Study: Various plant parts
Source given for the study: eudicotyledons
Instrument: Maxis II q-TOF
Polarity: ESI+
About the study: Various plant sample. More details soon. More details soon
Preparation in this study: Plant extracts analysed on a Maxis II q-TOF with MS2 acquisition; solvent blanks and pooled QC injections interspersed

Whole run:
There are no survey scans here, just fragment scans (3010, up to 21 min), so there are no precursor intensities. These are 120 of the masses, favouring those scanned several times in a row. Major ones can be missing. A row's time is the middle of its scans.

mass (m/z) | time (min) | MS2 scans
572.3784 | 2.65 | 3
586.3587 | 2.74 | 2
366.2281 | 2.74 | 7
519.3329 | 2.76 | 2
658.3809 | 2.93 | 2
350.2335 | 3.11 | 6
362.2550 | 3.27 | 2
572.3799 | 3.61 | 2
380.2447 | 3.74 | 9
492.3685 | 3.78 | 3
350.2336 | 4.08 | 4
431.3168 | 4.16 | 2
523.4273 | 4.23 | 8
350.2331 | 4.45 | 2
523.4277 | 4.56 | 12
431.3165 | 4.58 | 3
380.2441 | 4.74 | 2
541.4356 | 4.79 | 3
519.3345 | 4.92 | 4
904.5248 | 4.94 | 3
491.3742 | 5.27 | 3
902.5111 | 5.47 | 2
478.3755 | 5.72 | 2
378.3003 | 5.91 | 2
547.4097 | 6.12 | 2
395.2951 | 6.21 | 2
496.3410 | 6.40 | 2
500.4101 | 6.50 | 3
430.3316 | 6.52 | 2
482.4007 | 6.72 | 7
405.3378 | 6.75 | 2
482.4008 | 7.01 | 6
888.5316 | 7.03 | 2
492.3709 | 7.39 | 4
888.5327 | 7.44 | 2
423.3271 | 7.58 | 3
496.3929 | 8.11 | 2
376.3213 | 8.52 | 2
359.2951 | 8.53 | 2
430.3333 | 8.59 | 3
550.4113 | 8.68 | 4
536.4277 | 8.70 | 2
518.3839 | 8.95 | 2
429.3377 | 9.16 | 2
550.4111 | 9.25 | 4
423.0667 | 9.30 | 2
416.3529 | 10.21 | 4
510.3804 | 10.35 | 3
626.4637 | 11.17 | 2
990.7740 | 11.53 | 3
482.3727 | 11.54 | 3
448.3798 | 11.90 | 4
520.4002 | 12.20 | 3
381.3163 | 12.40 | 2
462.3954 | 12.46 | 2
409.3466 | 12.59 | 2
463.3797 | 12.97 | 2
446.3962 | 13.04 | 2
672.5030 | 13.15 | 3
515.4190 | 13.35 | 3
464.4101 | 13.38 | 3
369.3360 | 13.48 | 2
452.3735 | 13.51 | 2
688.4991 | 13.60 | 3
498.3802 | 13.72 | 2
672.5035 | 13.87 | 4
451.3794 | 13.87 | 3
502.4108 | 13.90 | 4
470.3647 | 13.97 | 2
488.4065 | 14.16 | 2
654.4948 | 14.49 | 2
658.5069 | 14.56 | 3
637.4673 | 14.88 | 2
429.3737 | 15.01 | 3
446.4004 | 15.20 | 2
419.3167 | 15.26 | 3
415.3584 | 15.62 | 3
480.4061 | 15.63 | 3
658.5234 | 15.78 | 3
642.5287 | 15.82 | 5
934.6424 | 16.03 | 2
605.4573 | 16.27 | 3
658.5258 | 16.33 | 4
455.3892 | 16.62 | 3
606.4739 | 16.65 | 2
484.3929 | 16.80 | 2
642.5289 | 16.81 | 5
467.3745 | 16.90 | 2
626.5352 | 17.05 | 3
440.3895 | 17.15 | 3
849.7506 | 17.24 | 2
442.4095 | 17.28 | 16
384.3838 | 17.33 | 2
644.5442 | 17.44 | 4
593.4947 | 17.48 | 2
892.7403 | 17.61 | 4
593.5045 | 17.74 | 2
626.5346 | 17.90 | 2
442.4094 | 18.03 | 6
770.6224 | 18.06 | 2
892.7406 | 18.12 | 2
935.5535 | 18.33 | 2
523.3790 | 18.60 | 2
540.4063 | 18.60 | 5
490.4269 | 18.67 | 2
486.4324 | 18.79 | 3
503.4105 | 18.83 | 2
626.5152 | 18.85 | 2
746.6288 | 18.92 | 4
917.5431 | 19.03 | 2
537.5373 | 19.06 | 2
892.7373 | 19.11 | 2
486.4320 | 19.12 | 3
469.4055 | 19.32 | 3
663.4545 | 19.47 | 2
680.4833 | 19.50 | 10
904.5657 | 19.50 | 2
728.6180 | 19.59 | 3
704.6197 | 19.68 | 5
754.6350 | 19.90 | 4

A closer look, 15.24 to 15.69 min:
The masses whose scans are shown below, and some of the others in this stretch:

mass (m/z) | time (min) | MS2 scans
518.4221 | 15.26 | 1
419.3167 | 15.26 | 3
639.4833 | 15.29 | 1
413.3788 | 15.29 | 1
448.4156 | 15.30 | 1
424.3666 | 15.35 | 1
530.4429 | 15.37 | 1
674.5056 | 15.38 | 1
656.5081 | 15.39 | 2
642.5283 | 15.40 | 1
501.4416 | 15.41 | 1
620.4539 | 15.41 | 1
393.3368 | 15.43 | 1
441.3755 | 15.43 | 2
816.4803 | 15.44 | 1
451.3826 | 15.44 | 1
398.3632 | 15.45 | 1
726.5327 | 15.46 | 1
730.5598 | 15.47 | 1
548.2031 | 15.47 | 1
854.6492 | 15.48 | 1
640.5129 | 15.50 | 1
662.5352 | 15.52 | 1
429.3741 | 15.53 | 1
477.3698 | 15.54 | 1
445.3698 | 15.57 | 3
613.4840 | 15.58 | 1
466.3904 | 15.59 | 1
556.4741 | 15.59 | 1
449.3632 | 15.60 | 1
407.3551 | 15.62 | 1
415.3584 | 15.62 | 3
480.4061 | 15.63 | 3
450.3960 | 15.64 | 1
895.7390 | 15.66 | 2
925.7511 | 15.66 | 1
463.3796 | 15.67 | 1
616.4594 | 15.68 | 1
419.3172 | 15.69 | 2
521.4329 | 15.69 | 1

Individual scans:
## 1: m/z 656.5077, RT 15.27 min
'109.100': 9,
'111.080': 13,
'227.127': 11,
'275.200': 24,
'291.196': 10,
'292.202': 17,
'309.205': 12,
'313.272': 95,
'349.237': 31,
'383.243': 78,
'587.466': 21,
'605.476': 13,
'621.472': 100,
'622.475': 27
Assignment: C37H70NO8+; most likely C37H66O8 as [M+NH4]+. No structure assigned.
Peak formulas, by exact mass:
  111.080 = C7H11O+
  227.127 = C12H19O4+
  275.200 = C18H27O2+
  291.196 = C18H27O3+
  292.202 = C18H28O3+•
  309.205 = C18H29O4+
  313.272 = C19H37O3+
  349.237 = C21H33O4+
  383.243 = C21H35O6+
  621.472 = C37H65O7+

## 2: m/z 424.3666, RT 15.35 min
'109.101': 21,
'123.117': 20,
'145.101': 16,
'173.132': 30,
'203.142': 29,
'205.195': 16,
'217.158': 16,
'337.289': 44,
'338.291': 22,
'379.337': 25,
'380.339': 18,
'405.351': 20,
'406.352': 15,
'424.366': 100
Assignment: Ion formula probably C30H47O+. What was isolated is the M+1 isotope of that ion.

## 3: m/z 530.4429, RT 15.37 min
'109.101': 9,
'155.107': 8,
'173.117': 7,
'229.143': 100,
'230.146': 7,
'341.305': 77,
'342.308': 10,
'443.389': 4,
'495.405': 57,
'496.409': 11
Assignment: Ion formula probably C30H60NO6+.
Peak formulas, by exact mass:
  109.101 = C8H13+
  155.107 = C9H15O2+
  173.117 = C9H17O3+
  229.143 = C12H21O4+
  341.305 = C21H41O3+
  495.405 = C30H55O5+

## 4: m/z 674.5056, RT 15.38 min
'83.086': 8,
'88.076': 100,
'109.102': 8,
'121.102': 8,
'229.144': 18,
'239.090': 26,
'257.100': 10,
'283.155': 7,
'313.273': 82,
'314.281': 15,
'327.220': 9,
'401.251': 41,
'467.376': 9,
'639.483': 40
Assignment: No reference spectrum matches. No formula scored well. Fragments with one fitting formula: 88.076 C4H10NO+, 83.086 C6H11+.

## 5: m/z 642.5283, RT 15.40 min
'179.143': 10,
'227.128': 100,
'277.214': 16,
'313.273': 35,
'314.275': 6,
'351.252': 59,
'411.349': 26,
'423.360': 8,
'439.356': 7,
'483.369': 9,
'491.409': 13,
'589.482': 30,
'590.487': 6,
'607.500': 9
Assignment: Ion formula probably C35H73NNaO7+.
Peak formulas, by exact mass:
  179.143 = C12H19O+
  227.128 = C12H19O4+
  313.273 = C19H37O3+

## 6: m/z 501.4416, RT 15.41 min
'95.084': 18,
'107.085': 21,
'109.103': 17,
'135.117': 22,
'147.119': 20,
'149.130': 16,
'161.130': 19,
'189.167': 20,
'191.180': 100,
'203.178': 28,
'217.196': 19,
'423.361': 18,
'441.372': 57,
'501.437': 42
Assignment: Ion formula probably C32H57N2O2+.
Peak formulas, by exact mass:
  107.085 = C8H11+
  191.180 = C14H23+
  203.178 = C15H23+
  217.196 = C16H25+
  423.361 = C30H47O+
  441.372 = C30H49O2+
  501.437 = C32H57N2O2+ precursor
Ranked candidates:
  C=C(CNCCO)C1CCC2(CO)CCC3(C)C(CCC4C5(C)CCC(N)C(C)(C)C5CCC43C)C12 as [M+H]+ (0.15)
  CC(=O)OCC12CCC(C)(C)CC1C1NCCC3C4(C)CCCNC(C)(C)C4CCC3(C)C1(C)CC2 as [M+H]+ (0.07)
  C=C(C)C1CCC2(COC(C)=O)CCC3(C)C(CCC4C5(C)CCC(N)C(C)(C)C5CCC43C)C12 as [M+NH4]+ (0.05)
  C=C(C)C1CCC2(CN)CCC3(C)C(CCC4C5(C)CCC(OC(C)=O)C(C)(C)C5CCC43C)C12 as [M+NH4]+ (0.04)
  not listed (0.69)

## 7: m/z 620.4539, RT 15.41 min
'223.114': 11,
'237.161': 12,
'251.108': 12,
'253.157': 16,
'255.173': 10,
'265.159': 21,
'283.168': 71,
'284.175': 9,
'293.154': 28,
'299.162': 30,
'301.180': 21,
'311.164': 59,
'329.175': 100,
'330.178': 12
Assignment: C36H62NO7+; most likely C36H58O7 as [M+NH4]+. No structure assigned. Class: Prenol lipids.
Peak formulas, by exact mass:
  253.157 = C18H21O+
  255.173 = C18H23O+
  265.159 = C19H21O+
  283.168 = C19H23O2+
  293.154 = C20H21O2+
  301.180 = C19H25O3+
  311.164 = C20H23O3+
  329.175 = C20H25O4+
Ranked candidates for C36H58O7 [M+NH4]+:
  C=C1C(=O)C23C(OC(=O)CCCCCCCCCCCCCCC)C1CCC2C12COC3(O)C(O)C1C(C)(C)CCC2O (0.38)
  not listed (0.62)

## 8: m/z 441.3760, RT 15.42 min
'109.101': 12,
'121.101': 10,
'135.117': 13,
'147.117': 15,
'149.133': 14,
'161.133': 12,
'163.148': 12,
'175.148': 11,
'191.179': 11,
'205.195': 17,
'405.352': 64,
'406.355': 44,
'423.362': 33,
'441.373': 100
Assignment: Composition C30H49O2+; not identified further. A better scan would help confirm this.
Peak formulas, by exact mass:
  109.101 = C8H13+
  191.179 = C14H23+
  205.195 = C15H25+
  405.352 = C30H45+
  423.362 = C30H47O+
  441.373 = C30H49O2+ precursor

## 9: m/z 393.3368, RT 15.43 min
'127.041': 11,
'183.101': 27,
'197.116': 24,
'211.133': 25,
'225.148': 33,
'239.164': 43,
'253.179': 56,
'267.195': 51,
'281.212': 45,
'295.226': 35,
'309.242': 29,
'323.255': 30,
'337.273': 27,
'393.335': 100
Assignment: Composition C25H45O3+; not identified further.
Peak formulas, by exact mass:
  183.101 = C10H15O3+
  197.116 = C11H17O3+
  211.133 = C12H19O3+
  225.148 = C13H21O3+
  239.164 = C14H23O3+
  253.179 = C15H25O3+
  267.195 = C16H27O3+
  281.212 = C17H29O3+
  295.226 = C18H31O3+
  309.242 = C19H33O3+
  337.273 = C21H37O3+
  393.335 = C25H45O3+ precursor

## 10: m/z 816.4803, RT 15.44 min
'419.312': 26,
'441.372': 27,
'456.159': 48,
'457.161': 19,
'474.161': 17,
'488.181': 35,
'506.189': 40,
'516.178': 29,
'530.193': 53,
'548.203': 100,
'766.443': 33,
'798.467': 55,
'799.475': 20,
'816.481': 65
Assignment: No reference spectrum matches. No formula scored well. Precursor loses H2O to 798.467.

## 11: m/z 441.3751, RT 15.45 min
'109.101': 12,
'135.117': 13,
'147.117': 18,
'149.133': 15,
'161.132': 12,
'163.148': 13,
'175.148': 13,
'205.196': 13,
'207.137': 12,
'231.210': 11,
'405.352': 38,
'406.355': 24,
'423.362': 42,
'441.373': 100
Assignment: Composition C30H49O2+; not identified further. A better scan would help confirm this.
Peak formulas, by exact mass:
  109.101 = C8H13+
  205.196 = C15H25+
  207.137 = C13H19O2+
  231.210 = C17H27+
  405.352 = C30H45+
  423.362 = C30H47O+
  441.373 = C30H49O2+ precursor

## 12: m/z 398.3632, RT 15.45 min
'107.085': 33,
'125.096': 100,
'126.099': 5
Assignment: Composition C24H48NO3+; not identified further.
Peak formulas, by exact mass:
  107.085 = C8H11+
  125.096 = C8H13O+

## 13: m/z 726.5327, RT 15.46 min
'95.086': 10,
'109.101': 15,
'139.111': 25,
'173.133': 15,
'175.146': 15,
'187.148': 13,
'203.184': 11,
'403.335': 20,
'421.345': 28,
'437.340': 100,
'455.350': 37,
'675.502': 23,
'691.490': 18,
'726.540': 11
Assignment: Ion formula probably C44H72NO7+.
Peak formulas, by exact mass:
  95.086 = C7H11+
  109.101 = C8H13+
  139.111 = C9H15O+
  173.133 = C13H17+
  187.148 = C14H19+
  403.335 = C30H43+
  421.345 = C30H45O+
  437.340 = C30H45O2+
  455.350 = C30H47O3+
  691.490 = C44H67O6+

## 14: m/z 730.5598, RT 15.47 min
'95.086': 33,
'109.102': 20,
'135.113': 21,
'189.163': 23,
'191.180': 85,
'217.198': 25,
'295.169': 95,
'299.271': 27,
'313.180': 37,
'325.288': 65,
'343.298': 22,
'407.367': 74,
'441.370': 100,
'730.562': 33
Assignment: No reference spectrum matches. No formula scored well. Fragments with one fitting formula: 95.086 C7H11+.

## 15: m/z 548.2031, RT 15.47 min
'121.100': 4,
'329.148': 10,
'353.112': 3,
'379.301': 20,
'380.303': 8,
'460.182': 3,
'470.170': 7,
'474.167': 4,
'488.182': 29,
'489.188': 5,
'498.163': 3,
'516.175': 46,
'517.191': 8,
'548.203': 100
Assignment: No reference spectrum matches. No formula scored well. Precursor loses CH4O to 516.175, C2H4O2 to 488.182.

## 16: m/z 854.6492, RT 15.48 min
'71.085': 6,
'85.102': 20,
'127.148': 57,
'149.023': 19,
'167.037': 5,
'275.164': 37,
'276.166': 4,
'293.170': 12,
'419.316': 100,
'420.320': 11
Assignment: Tentatively Diisononyl phthalate, CC(C)CCCCCCOC(=O)c1ccccc1C(=O)OCCCCCCC(C)C or a related isomer (C26H42O4, [2M+NH4]+). Another ion of the same compound would help confirm this.
Peak formulas, by exact mass:
  71.085 = C5H11+
  85.102 = C6H13+
  127.148 = C9H19+
  149.023 = C8H5O3+
  275.164 = C17H23O3+
  419.316 = C26H43O4+

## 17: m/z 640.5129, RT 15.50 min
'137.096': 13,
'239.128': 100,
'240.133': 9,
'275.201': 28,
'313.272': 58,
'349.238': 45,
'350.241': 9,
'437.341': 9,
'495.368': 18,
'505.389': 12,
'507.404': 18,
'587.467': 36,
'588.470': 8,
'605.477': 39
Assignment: Ion formula probably C37H70NO7+.
Peak formulas, by exact mass:
  137.096 = C9H13O+
  239.128 = C13H19O4+
  275.201 = C18H27O2+
  313.272 = C19H37O3+
  349.238 = C21H33O4+
  495.368 = C29H51O6+
  507.404 = C31H55O5+
  587.467 = C37H63O5+
  605.477 = C37H65O6+

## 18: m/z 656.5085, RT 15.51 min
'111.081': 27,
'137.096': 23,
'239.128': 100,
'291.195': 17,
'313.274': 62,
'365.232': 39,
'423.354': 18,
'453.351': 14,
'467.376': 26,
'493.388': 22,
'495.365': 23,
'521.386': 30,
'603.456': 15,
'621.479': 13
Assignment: C37H70NO8+; most likely C37H66O8 as [M+NH4]+. No structure assigned.
Peak formulas, by exact mass:
  111.081 = C7H11O+
  137.096 = C9H13O+
  239.128 = C13H19O4+
  291.195 = C18H27O3+
  313.274 = C19H37O3+
  467.376 = C28H51O5+
  493.388 = C30H53O5+
Ranked candidates for C37H66O8 [M+NH4]+:
  CCCCCCCCCCCCCCCC(=O)OCC(O)COC(=O)CC=CCC1C(O)CC(O)C1C=CC(O)CCCCC (0.12)
  not listed (0.88)

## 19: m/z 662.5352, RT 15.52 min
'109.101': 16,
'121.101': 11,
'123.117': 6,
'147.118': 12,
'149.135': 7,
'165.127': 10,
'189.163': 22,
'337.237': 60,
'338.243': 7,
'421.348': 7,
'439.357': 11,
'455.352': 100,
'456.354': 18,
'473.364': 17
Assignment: Ion formula probably C40H72NO6+.

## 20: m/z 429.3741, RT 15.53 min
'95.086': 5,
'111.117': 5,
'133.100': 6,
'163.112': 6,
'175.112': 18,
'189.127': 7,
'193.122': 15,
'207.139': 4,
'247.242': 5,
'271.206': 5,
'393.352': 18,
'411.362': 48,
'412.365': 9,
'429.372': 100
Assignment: C29H49O2+; most likely C29H48O2 as [M+H]+. No structure assigned.
Peak formulas, by exact mass:
  95.086 = C7H11+
  111.117 = C8H15+
  163.112 = C11H15O+
  175.112 = C12H15O+
  189.127 = C13H17O+
  193.122 = C12H17O2+
  247.242 = C18H31+
  271.206 = C19H27O+
  393.352 = C29H45+
  411.362 = C29H47O+
  429.372 = C29H49O2+ precursor

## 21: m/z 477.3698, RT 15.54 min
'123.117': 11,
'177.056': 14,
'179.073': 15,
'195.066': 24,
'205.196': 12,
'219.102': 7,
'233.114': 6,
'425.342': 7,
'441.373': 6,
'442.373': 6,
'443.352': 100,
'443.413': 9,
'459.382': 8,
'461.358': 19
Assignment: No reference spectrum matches. No formula scored well.

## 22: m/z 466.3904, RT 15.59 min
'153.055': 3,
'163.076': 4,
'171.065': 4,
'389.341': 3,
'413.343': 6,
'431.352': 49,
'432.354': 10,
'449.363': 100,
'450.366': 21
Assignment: Ion formula probably C28H52NO4+. Another ion of the same compound would help confirm this.
Peak formulas, by exact mass:
  163.076 = C10H11O2+
  171.065 = C8H11O4+
  413.343 = C28H45O2+
  431.352 = C28H47O3+
  449.363 = C28H49O4+

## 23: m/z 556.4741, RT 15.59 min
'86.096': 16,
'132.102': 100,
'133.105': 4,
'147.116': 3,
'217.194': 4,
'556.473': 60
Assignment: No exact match. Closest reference: FA 24:1 amide of leucine ([M+H]+ 480.4411), shifted by +76.0313 (+C6H4). Formula C36H61NO3, [M+H]+. The formula is firmer than the structure.
Peak formulas, by exact mass:
  86.096 = C5H12N+
  132.102 = C6H14NO2+
  556.473 = C36H62NO3+ precursor

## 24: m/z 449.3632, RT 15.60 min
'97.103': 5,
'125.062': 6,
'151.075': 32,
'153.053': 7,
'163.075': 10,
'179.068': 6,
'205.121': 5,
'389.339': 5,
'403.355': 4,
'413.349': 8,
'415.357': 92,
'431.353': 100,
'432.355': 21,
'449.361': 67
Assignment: Ion formula probably C28H49O4+. A better scan would help confirm this.
Peak formulas, by exact mass:
  151.075 = C9H11O2+
  163.075 = C10H11O2+
  205.121 = C13H17O2+
  389.339 = C26H45O2+
  431.353 = C28H47O3+
  449.361 = C28H49O4+ precursor

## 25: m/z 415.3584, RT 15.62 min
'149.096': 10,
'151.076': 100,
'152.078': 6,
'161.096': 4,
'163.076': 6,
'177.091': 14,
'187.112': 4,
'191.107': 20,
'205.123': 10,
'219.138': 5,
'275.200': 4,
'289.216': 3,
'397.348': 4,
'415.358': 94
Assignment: Composition C28H47O2+; not identified further.
Peak formulas, by exact mass:
  149.096 = C10H13O+
  151.076 = C9H11O2+
  161.096 = C11H13O+
  163.076 = C10H11O2+
  177.091 = C11H13O2+
  191.107 = C12H15O2+
  205.123 = C13H17O2+
  219.138 = C14H19O2+
  415.358 = C28H47O2+ precursor

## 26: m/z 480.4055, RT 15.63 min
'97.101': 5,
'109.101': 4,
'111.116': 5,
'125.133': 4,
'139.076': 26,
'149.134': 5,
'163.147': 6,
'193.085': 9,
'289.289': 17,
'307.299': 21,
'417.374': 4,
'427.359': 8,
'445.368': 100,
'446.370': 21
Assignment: C29H54NO4+; most likely C29H50O4 as [M+NH4]+. No structure assigned.
Peak formulas, by exact mass:
  97.101 = C7H13+
  111.116 = C8H15+
  125.133 = C9H17+
  139.076 = C8H11O2+
  193.085 = C11H13O3+
  289.289 = C21H37+
  307.299 = C21H39O+
  427.359 = C29H47O2+
  445.368 = C29H49O3+

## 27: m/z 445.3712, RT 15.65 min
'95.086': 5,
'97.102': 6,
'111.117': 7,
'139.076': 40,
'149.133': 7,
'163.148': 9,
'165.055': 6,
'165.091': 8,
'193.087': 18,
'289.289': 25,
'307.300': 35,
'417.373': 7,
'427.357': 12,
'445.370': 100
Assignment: Composition C29H49O3+; not identified further.
Peak formulas, by exact mass:
  95.086 = C7H11+
  97.102 = C7H13+
  111.117 = C8H15+
  139.076 = C8H11O2+
  165.055 = C9H9O3+
  165.091 = C10H13O2+
  193.087 = C11H13O3+
  289.289 = C21H37+
  307.300 = C21H39O+
  417.373 = C28H49O2+
  427.357 = C29H47O2+
  445.370 = C29H49O3+ precursor

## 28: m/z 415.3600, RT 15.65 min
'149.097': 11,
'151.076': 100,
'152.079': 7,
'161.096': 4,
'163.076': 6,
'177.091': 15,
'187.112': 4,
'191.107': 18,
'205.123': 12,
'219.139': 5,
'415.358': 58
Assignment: Ion formula probably C28H47O2+. A better scan would help confirm this.

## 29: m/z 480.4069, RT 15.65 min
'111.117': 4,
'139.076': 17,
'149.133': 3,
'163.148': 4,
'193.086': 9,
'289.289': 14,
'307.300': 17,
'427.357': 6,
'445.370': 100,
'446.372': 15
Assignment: C29H54NO4+; most likely C29H50O4 as [M+NH4]+. No structure assigned.
Peak formulas, by exact mass:
  139.076 = C8H11O2+
  193.086 = C11H13O3+
  289.289 = C21H37+
  307.300 = C21H39O+
  427.357 = C29H47O2+
  445.370 = C29H49O3+

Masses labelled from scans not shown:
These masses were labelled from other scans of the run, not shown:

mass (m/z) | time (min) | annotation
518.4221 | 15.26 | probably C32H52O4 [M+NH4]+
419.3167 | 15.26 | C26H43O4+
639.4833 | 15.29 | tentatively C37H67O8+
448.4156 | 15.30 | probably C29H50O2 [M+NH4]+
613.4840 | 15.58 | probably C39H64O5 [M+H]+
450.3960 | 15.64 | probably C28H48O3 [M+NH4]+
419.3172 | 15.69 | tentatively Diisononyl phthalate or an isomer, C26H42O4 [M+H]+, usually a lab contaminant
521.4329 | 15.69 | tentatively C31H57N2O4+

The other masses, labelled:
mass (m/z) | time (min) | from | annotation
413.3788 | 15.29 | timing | probably [M+H-H2O]+ of the molecule that gives 448.4156 (C29H50O2)
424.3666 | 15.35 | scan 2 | perhaps an isotope peak of C30H47O+
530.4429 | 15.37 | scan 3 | tentatively C30H60NO6+
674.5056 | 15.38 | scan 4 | no label
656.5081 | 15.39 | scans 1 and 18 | probably C37H66O8 [M+NH4]+
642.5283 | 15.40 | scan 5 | tentatively C35H73NNaO7+
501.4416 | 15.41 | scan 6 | tentatively C32H57N2O2+
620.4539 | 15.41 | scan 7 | probably C36H58O7 [M+NH4]+
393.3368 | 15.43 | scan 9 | C25H45O3+
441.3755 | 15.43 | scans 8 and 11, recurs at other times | probably C30H49O2+ (perhaps background, or a peak's tail)
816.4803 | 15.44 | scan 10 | no label
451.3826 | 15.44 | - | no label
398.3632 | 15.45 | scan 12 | C24H48NO3+
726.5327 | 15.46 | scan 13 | tentatively C44H72NO7+
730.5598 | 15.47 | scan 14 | no label
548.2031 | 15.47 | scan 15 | no label
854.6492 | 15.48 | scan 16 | tentatively Diisononyl phthalate or an isomer, C26H42O4 [2M+NH4]+, usually a lab contaminant
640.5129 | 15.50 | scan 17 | tentatively C37H70NO7+
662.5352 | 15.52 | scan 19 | tentatively C40H72NO6+
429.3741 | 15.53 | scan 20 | probably C29H48O2 [M+H]+
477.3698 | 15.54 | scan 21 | no label
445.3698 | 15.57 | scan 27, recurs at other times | C29H49O3+ (perhaps background, or a peak's tail)
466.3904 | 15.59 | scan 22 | tentatively C28H52NO4+
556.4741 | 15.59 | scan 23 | probably C36H61NO3 [M+H]+
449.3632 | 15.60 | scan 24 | tentatively C28H49O4+
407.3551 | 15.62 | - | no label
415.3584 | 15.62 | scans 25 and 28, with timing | probably [M+H-H2O]+ of the molecule that gives 450.3960 (C28H48O3)
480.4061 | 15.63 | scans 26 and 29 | probably C29H50O4 [M+NH4]+
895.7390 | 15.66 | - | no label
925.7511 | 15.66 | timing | probably [2M+H]+ of the molecule that gives 480.4061 (C29H50O4)
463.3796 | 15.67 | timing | probably [M+H]+ of the molecule that gives 480.4061 (C29H50O4)
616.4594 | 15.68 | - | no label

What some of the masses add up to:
- At 15.30 min, 2 masses probably come from one molecule, C29H50O2: 448.4156 [M+NH4]+ and 413.3788 [M+H-H2O]+.
- At 15.63 min, 3 masses probably come from one molecule, C29H50O4: 480.4061 [M+NH4]+, 463.3796 [M+H]+ and 925.7511 [2M+H]+.
- At 15.64 min, 2 masses probably come from one molecule, C28H48O3: 450.3960 [M+NH4]+ and 415.3584 [M+H-H2O]+.